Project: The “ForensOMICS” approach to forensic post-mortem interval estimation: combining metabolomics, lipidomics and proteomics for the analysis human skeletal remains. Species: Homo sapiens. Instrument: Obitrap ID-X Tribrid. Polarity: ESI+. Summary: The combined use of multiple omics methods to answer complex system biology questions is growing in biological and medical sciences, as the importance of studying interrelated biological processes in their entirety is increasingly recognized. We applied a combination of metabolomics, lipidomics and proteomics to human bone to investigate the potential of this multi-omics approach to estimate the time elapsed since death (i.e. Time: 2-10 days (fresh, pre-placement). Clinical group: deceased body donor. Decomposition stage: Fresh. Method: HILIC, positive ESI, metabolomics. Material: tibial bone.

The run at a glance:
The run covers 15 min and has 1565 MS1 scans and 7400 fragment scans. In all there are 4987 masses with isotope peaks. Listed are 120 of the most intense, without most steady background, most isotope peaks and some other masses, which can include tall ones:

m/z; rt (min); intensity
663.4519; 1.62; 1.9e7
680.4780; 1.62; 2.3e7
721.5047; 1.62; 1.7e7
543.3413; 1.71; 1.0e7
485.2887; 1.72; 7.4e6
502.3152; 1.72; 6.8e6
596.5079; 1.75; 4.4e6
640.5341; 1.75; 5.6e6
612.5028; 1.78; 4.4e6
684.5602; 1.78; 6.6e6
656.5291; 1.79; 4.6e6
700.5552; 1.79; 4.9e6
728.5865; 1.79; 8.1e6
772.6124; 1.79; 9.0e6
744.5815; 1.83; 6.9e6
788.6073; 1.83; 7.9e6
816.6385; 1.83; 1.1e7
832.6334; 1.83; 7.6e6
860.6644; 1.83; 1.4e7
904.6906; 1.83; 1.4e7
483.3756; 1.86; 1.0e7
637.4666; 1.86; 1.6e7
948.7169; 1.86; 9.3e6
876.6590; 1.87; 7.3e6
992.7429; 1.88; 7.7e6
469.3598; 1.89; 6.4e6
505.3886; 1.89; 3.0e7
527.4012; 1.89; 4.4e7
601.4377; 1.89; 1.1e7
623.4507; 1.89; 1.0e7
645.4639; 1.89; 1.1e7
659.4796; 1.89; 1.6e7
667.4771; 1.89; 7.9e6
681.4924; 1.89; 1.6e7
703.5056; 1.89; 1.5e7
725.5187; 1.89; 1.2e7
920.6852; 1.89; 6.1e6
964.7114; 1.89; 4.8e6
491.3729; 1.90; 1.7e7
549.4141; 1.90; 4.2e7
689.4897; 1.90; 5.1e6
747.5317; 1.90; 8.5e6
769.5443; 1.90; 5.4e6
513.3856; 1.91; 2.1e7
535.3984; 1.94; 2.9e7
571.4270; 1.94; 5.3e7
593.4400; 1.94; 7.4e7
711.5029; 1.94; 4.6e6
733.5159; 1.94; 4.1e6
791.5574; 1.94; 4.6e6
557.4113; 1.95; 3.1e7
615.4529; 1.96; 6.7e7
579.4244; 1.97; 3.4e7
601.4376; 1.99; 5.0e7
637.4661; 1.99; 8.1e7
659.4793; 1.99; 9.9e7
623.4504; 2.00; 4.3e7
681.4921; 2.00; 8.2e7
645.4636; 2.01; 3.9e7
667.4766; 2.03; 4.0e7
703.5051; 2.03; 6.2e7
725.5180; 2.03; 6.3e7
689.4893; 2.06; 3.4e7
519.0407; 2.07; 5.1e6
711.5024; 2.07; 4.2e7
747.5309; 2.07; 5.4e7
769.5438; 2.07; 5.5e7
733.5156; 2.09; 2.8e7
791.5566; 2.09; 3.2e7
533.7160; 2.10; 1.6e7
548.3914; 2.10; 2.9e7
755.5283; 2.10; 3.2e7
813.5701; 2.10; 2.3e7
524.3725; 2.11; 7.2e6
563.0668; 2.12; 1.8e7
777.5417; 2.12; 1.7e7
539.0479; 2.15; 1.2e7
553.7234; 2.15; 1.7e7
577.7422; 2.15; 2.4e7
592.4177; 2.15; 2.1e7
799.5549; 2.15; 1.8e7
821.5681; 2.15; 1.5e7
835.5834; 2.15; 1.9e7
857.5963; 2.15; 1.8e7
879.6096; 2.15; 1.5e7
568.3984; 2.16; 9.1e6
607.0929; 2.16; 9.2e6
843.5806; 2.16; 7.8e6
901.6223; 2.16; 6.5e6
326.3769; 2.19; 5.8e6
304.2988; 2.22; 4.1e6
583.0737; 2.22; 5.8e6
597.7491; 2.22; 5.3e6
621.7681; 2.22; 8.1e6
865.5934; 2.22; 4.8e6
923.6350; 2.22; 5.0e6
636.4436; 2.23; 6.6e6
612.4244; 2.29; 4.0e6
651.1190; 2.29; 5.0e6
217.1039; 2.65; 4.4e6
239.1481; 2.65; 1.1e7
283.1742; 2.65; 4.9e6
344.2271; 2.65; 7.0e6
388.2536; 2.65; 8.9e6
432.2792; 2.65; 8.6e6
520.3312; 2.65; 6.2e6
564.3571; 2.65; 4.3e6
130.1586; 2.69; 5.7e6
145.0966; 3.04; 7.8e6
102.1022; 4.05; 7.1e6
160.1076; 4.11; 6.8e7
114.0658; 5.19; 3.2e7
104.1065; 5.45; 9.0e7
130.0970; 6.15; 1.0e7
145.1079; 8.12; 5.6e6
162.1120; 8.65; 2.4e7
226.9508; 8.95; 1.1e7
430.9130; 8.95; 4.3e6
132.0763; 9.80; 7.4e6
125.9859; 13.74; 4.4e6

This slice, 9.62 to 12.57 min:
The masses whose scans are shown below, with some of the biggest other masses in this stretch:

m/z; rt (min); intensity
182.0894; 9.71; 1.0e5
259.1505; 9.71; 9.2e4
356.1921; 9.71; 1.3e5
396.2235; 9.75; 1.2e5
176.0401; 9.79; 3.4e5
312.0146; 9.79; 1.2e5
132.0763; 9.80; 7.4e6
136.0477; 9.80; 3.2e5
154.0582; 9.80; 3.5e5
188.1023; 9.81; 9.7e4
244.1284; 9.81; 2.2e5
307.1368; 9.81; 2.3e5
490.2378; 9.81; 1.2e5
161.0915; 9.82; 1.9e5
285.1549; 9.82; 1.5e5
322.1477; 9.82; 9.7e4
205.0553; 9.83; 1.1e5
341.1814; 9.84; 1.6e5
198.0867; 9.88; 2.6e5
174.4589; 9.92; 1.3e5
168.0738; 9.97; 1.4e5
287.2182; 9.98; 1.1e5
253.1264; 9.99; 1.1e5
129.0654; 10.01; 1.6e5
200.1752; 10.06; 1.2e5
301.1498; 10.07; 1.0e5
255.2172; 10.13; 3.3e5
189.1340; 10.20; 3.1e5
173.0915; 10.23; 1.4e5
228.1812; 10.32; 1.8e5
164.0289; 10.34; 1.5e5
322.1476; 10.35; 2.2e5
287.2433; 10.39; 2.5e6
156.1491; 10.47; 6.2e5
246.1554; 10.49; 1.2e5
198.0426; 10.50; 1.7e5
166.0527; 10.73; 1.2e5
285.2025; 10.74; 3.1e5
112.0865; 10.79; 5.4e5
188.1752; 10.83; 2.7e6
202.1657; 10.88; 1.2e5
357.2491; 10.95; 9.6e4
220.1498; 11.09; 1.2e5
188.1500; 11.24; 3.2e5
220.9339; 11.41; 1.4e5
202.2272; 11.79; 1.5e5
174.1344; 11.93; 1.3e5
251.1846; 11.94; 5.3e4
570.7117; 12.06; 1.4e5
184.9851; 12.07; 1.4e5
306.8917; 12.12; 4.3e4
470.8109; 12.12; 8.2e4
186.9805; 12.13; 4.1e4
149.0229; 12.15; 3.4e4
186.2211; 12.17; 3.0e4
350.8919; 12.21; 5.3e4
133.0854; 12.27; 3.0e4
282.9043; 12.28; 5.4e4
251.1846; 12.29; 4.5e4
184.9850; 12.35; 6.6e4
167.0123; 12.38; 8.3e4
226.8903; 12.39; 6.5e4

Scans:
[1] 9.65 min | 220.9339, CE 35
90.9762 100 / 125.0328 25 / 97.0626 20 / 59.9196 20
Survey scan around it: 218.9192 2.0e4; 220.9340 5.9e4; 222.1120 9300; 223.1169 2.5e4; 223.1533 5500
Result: Reads as inorganic or metal-containing ion. Confidence 0.65.

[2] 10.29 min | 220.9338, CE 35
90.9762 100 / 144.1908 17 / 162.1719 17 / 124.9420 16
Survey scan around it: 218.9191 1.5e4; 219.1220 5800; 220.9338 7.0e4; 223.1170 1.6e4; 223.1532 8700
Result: Reads as inorganic or metal-containing ion. Confidence 0.65.

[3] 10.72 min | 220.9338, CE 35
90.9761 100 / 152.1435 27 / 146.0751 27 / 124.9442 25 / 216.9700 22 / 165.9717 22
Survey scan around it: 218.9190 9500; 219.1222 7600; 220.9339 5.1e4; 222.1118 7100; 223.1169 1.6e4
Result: Reads as inorganic or metal-containing ion. Confidence 0.65.

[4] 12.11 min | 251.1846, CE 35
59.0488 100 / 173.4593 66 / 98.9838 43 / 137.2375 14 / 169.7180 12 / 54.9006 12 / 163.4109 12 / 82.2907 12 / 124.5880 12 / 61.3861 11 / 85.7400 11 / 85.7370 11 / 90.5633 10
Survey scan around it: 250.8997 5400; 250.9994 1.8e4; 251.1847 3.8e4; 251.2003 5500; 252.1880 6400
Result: Ion formula probably C12H27O5+. Some main peaks are unassigned, so the spectrum may be mixed.

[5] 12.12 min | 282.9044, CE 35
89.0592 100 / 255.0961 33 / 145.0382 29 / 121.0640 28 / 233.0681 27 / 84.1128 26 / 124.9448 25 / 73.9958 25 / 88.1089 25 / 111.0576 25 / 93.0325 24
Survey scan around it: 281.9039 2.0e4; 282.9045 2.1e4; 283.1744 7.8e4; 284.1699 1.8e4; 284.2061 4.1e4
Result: No formula scored well. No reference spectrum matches. The spectrum may be mixed.

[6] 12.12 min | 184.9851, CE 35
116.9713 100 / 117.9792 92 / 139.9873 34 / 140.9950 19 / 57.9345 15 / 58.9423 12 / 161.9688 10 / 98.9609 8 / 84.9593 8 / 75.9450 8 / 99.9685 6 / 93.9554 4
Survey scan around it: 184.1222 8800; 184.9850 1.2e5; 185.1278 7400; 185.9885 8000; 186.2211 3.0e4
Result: Reads as inorganic or metal-containing ion. Confidence 0.80.

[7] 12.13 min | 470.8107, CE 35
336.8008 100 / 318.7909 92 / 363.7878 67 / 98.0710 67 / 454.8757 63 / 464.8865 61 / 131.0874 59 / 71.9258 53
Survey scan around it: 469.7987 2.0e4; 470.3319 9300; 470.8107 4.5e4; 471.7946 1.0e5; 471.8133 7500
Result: Reads as inorganic or metal-containing ion. Confidence 0.65.

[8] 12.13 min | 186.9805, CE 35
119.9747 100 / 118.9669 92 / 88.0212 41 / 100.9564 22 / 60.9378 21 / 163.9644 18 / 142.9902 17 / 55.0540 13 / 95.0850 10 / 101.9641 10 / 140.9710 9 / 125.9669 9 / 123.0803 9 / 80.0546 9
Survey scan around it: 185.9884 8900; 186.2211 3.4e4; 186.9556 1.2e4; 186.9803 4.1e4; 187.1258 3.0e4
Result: Reads as inorganic or metal-containing ion. Confidence 0.80. The spectrum may be mixed.

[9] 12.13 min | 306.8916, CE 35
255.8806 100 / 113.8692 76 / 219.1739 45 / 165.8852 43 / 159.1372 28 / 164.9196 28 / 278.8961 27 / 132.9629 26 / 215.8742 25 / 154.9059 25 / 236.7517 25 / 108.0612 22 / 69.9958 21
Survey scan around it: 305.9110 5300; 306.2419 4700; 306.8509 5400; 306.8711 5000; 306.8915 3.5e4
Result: Reads as inorganic or metal-containing ion. Confidence 0.65.

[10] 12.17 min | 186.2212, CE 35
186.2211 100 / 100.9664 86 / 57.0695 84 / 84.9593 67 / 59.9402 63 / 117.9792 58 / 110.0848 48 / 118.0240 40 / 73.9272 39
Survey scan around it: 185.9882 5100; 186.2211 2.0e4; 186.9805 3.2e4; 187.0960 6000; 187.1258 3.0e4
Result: Ion formula C12H28N+; adduct and structure open. Some main peaks are unassigned, so the spectrum may be mixed.

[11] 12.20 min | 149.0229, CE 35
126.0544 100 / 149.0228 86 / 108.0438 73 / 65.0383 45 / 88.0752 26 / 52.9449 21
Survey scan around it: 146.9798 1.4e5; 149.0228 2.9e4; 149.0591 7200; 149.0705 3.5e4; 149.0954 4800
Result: Ion formula C8H5O3+; adduct and structure open. This scan alone may not settle the call. Some main peaks are unassigned, so the spectrum may be mixed. The spectrum may be mixed.

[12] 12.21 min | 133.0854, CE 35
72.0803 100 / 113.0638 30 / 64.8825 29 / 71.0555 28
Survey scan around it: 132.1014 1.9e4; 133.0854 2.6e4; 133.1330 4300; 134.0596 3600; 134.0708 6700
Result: Ion formula C6H13O3+; adduct and structure open. Some main peaks are unassigned, so the spectrum may be mixed.

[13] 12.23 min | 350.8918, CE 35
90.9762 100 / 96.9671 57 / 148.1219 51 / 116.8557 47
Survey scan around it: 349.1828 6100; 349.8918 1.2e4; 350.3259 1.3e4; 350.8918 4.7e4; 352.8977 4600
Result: Reads as inorganic or metal-containing ion. Confidence 0.65.

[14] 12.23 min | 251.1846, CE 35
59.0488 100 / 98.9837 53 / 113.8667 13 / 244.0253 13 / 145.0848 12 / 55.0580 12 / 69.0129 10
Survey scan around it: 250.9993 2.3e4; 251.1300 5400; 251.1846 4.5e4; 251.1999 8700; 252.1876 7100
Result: Ion formula C12H27O5+; adduct and structure open. This scan alone may not settle the call. Some main peaks are unassigned, so the spectrum may be mixed.

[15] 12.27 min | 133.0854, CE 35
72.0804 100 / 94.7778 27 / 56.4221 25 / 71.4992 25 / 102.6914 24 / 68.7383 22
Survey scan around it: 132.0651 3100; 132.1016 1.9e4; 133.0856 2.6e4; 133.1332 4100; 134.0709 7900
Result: Ion formula C6H13O3+; adduct and structure open. This scan alone may not settle the call. Some main peaks are unassigned, so the spectrum may be mixed.

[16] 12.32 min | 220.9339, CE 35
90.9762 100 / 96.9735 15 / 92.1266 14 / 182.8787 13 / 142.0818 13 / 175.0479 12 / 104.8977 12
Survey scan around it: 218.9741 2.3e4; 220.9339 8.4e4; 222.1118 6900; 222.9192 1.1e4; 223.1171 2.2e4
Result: Reads as inorganic or metal-containing ion. Confidence 0.65.

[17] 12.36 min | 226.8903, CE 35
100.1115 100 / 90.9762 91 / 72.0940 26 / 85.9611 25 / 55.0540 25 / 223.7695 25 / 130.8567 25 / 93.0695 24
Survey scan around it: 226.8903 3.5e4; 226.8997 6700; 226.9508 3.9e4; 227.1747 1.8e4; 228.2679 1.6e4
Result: Reads as inorganic or metal-containing ion. This scan alone may not settle the call. Confidence 0.78. The spectrum may be mixed.

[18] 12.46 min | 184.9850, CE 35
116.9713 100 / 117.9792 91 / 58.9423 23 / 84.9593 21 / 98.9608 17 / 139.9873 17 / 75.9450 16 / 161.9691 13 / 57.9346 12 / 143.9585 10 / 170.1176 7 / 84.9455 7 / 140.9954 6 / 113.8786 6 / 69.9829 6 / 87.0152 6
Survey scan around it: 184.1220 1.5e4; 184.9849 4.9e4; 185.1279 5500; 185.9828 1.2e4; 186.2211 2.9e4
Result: Reads as inorganic or metal-containing ion. Confidence 0.80.

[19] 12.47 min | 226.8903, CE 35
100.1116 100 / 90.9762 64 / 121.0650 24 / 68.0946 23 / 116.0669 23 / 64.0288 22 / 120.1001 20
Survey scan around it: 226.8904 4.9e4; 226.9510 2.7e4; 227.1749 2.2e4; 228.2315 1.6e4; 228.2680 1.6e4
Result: Reads as inorganic or metal-containing ion. This scan alone may not settle the call. Confidence 0.78. The spectrum may be mixed.

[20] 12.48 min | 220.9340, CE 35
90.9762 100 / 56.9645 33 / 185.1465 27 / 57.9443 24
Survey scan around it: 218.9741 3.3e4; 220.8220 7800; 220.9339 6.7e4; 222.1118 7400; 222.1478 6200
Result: Reads as inorganic or metal-containing ion. Confidence 0.65.

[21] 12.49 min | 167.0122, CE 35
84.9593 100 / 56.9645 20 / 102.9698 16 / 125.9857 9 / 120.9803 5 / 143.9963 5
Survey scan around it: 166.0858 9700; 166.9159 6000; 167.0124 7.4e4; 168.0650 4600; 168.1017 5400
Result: Reads as calcium adduct ion (CaC5H7N2O2+). Confidence 0.89.

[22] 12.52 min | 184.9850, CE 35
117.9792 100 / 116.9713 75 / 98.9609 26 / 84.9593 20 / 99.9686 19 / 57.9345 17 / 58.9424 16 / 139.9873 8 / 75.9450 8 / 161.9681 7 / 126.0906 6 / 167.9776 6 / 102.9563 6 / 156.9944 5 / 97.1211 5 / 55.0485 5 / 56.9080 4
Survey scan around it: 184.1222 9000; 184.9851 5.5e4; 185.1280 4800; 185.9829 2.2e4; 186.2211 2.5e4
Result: Reads as inorganic or metal-containing ion. Confidence 0.80.

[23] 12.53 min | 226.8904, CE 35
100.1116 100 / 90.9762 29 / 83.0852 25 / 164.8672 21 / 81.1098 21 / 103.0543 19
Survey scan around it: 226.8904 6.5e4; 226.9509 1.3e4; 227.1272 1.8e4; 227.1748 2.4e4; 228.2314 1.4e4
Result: Reads as inorganic or metal-containing ion. This scan alone may not settle the call. Confidence 0.78. The spectrum may be mixed.

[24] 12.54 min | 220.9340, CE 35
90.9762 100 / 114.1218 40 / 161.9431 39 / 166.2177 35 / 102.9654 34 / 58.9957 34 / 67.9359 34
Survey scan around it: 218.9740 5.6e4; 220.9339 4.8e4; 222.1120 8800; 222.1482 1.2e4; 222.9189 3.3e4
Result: Reads as inorganic or metal-containing ion. Confidence 0.65.

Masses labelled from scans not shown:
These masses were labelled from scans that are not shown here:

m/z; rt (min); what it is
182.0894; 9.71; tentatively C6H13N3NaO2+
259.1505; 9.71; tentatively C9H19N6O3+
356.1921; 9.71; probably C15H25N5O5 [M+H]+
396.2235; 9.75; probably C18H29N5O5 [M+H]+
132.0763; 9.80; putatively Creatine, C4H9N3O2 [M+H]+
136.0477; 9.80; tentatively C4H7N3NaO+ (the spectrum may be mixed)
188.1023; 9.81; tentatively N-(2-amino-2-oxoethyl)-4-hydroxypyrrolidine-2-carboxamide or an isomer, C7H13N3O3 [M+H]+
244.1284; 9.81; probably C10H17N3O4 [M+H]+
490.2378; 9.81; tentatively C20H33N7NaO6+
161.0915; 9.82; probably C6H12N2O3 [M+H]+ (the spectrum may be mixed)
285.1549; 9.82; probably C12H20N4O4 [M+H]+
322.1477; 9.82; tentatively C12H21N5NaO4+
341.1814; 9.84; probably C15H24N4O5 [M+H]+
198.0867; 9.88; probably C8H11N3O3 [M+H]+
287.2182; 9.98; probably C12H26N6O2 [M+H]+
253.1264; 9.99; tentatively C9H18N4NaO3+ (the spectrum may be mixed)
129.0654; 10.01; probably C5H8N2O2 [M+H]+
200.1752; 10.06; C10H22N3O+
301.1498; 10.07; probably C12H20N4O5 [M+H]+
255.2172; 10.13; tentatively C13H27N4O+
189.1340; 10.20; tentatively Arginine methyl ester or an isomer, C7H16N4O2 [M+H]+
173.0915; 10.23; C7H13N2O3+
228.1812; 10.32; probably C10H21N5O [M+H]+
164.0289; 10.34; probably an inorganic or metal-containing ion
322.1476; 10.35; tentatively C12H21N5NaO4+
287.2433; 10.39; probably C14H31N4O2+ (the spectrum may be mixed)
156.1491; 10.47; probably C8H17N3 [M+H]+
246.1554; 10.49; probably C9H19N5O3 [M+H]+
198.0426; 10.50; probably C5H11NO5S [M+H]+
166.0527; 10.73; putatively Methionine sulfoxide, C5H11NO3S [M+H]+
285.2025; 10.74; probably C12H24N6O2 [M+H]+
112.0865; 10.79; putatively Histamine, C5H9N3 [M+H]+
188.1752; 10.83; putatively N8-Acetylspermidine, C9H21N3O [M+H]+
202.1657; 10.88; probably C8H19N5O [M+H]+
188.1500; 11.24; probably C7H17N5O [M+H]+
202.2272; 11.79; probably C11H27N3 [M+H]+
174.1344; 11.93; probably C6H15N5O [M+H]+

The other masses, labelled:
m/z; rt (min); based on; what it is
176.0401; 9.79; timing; probably [M+2Na-H]+ of the molecule that gives 132.0763 (putatively Creatine)
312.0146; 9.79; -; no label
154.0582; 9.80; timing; probably [M+Na]+ of the molecule that gives 132.0763 (putatively Creatine)
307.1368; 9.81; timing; probably [M+Na]+ of the molecule that gives 285.1549 (C12H20N4O4)
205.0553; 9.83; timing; probably [M+2Na-H]+ of the molecule that gives 161.0915 (C6H12N2O3)
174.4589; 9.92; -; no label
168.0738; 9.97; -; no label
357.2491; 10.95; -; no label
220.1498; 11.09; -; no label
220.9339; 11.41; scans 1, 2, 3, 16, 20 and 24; probably an inorganic or metal-containing ion
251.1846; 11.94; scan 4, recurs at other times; tentatively C12H27O5+ (the spectrum may be mixed) (perhaps background, or a peak's tail)
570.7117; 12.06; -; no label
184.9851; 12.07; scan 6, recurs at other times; probably an inorganic or metal-containing ion (perhaps background, or a peak's tail)
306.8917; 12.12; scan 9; probably an inorganic or metal-containing ion
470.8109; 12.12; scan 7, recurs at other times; probably an inorganic or metal-containing ion (perhaps background, or a peak's tail)
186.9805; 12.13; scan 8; probably an inorganic or metal-containing ion
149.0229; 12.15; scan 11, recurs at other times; probably C8H5O3+ (the spectrum may be mixed) (perhaps background, or a peak's tail)
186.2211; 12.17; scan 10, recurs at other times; probably C12H28N+ (the spectrum may be mixed) (perhaps background, or a peak's tail)
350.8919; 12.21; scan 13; probably an inorganic or metal-containing ion
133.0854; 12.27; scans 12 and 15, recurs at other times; probably C6H13O3+ (the spectrum may be mixed) (perhaps background, or a peak's tail)
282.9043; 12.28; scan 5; no label
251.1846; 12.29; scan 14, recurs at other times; probably C12H27O5+ (the spectrum may be mixed) (perhaps background, or a peak's tail)
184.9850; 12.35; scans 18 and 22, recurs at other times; probably an inorganic or metal-containing ion (perhaps background, or a peak's tail)
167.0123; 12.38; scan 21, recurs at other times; probably a calcium adduct ion (perhaps background, or a peak's tail)
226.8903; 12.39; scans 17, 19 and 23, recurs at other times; probably an inorganic or metal-containing ion (perhaps background, or a peak's tail)

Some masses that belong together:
- At 9.80 min, 3 masses probably come from one molecule, putatively Creatine (C4H9N3O2): 132.0763 [M+H]+, 154.0582 [M+Na]+ and 176.0401 [M+2Na-H]+.
- At 9.82 min, 2 masses probably come from one molecule, C6H12N2O3: 161.0915 [M+H]+ and 205.0553 [M+2Na-H]+.
- At 9.82 min, 2 masses probably come from one molecule, C12H20N4O4: 285.1549 [M+H]+ and 307.1368 [M+Na]+.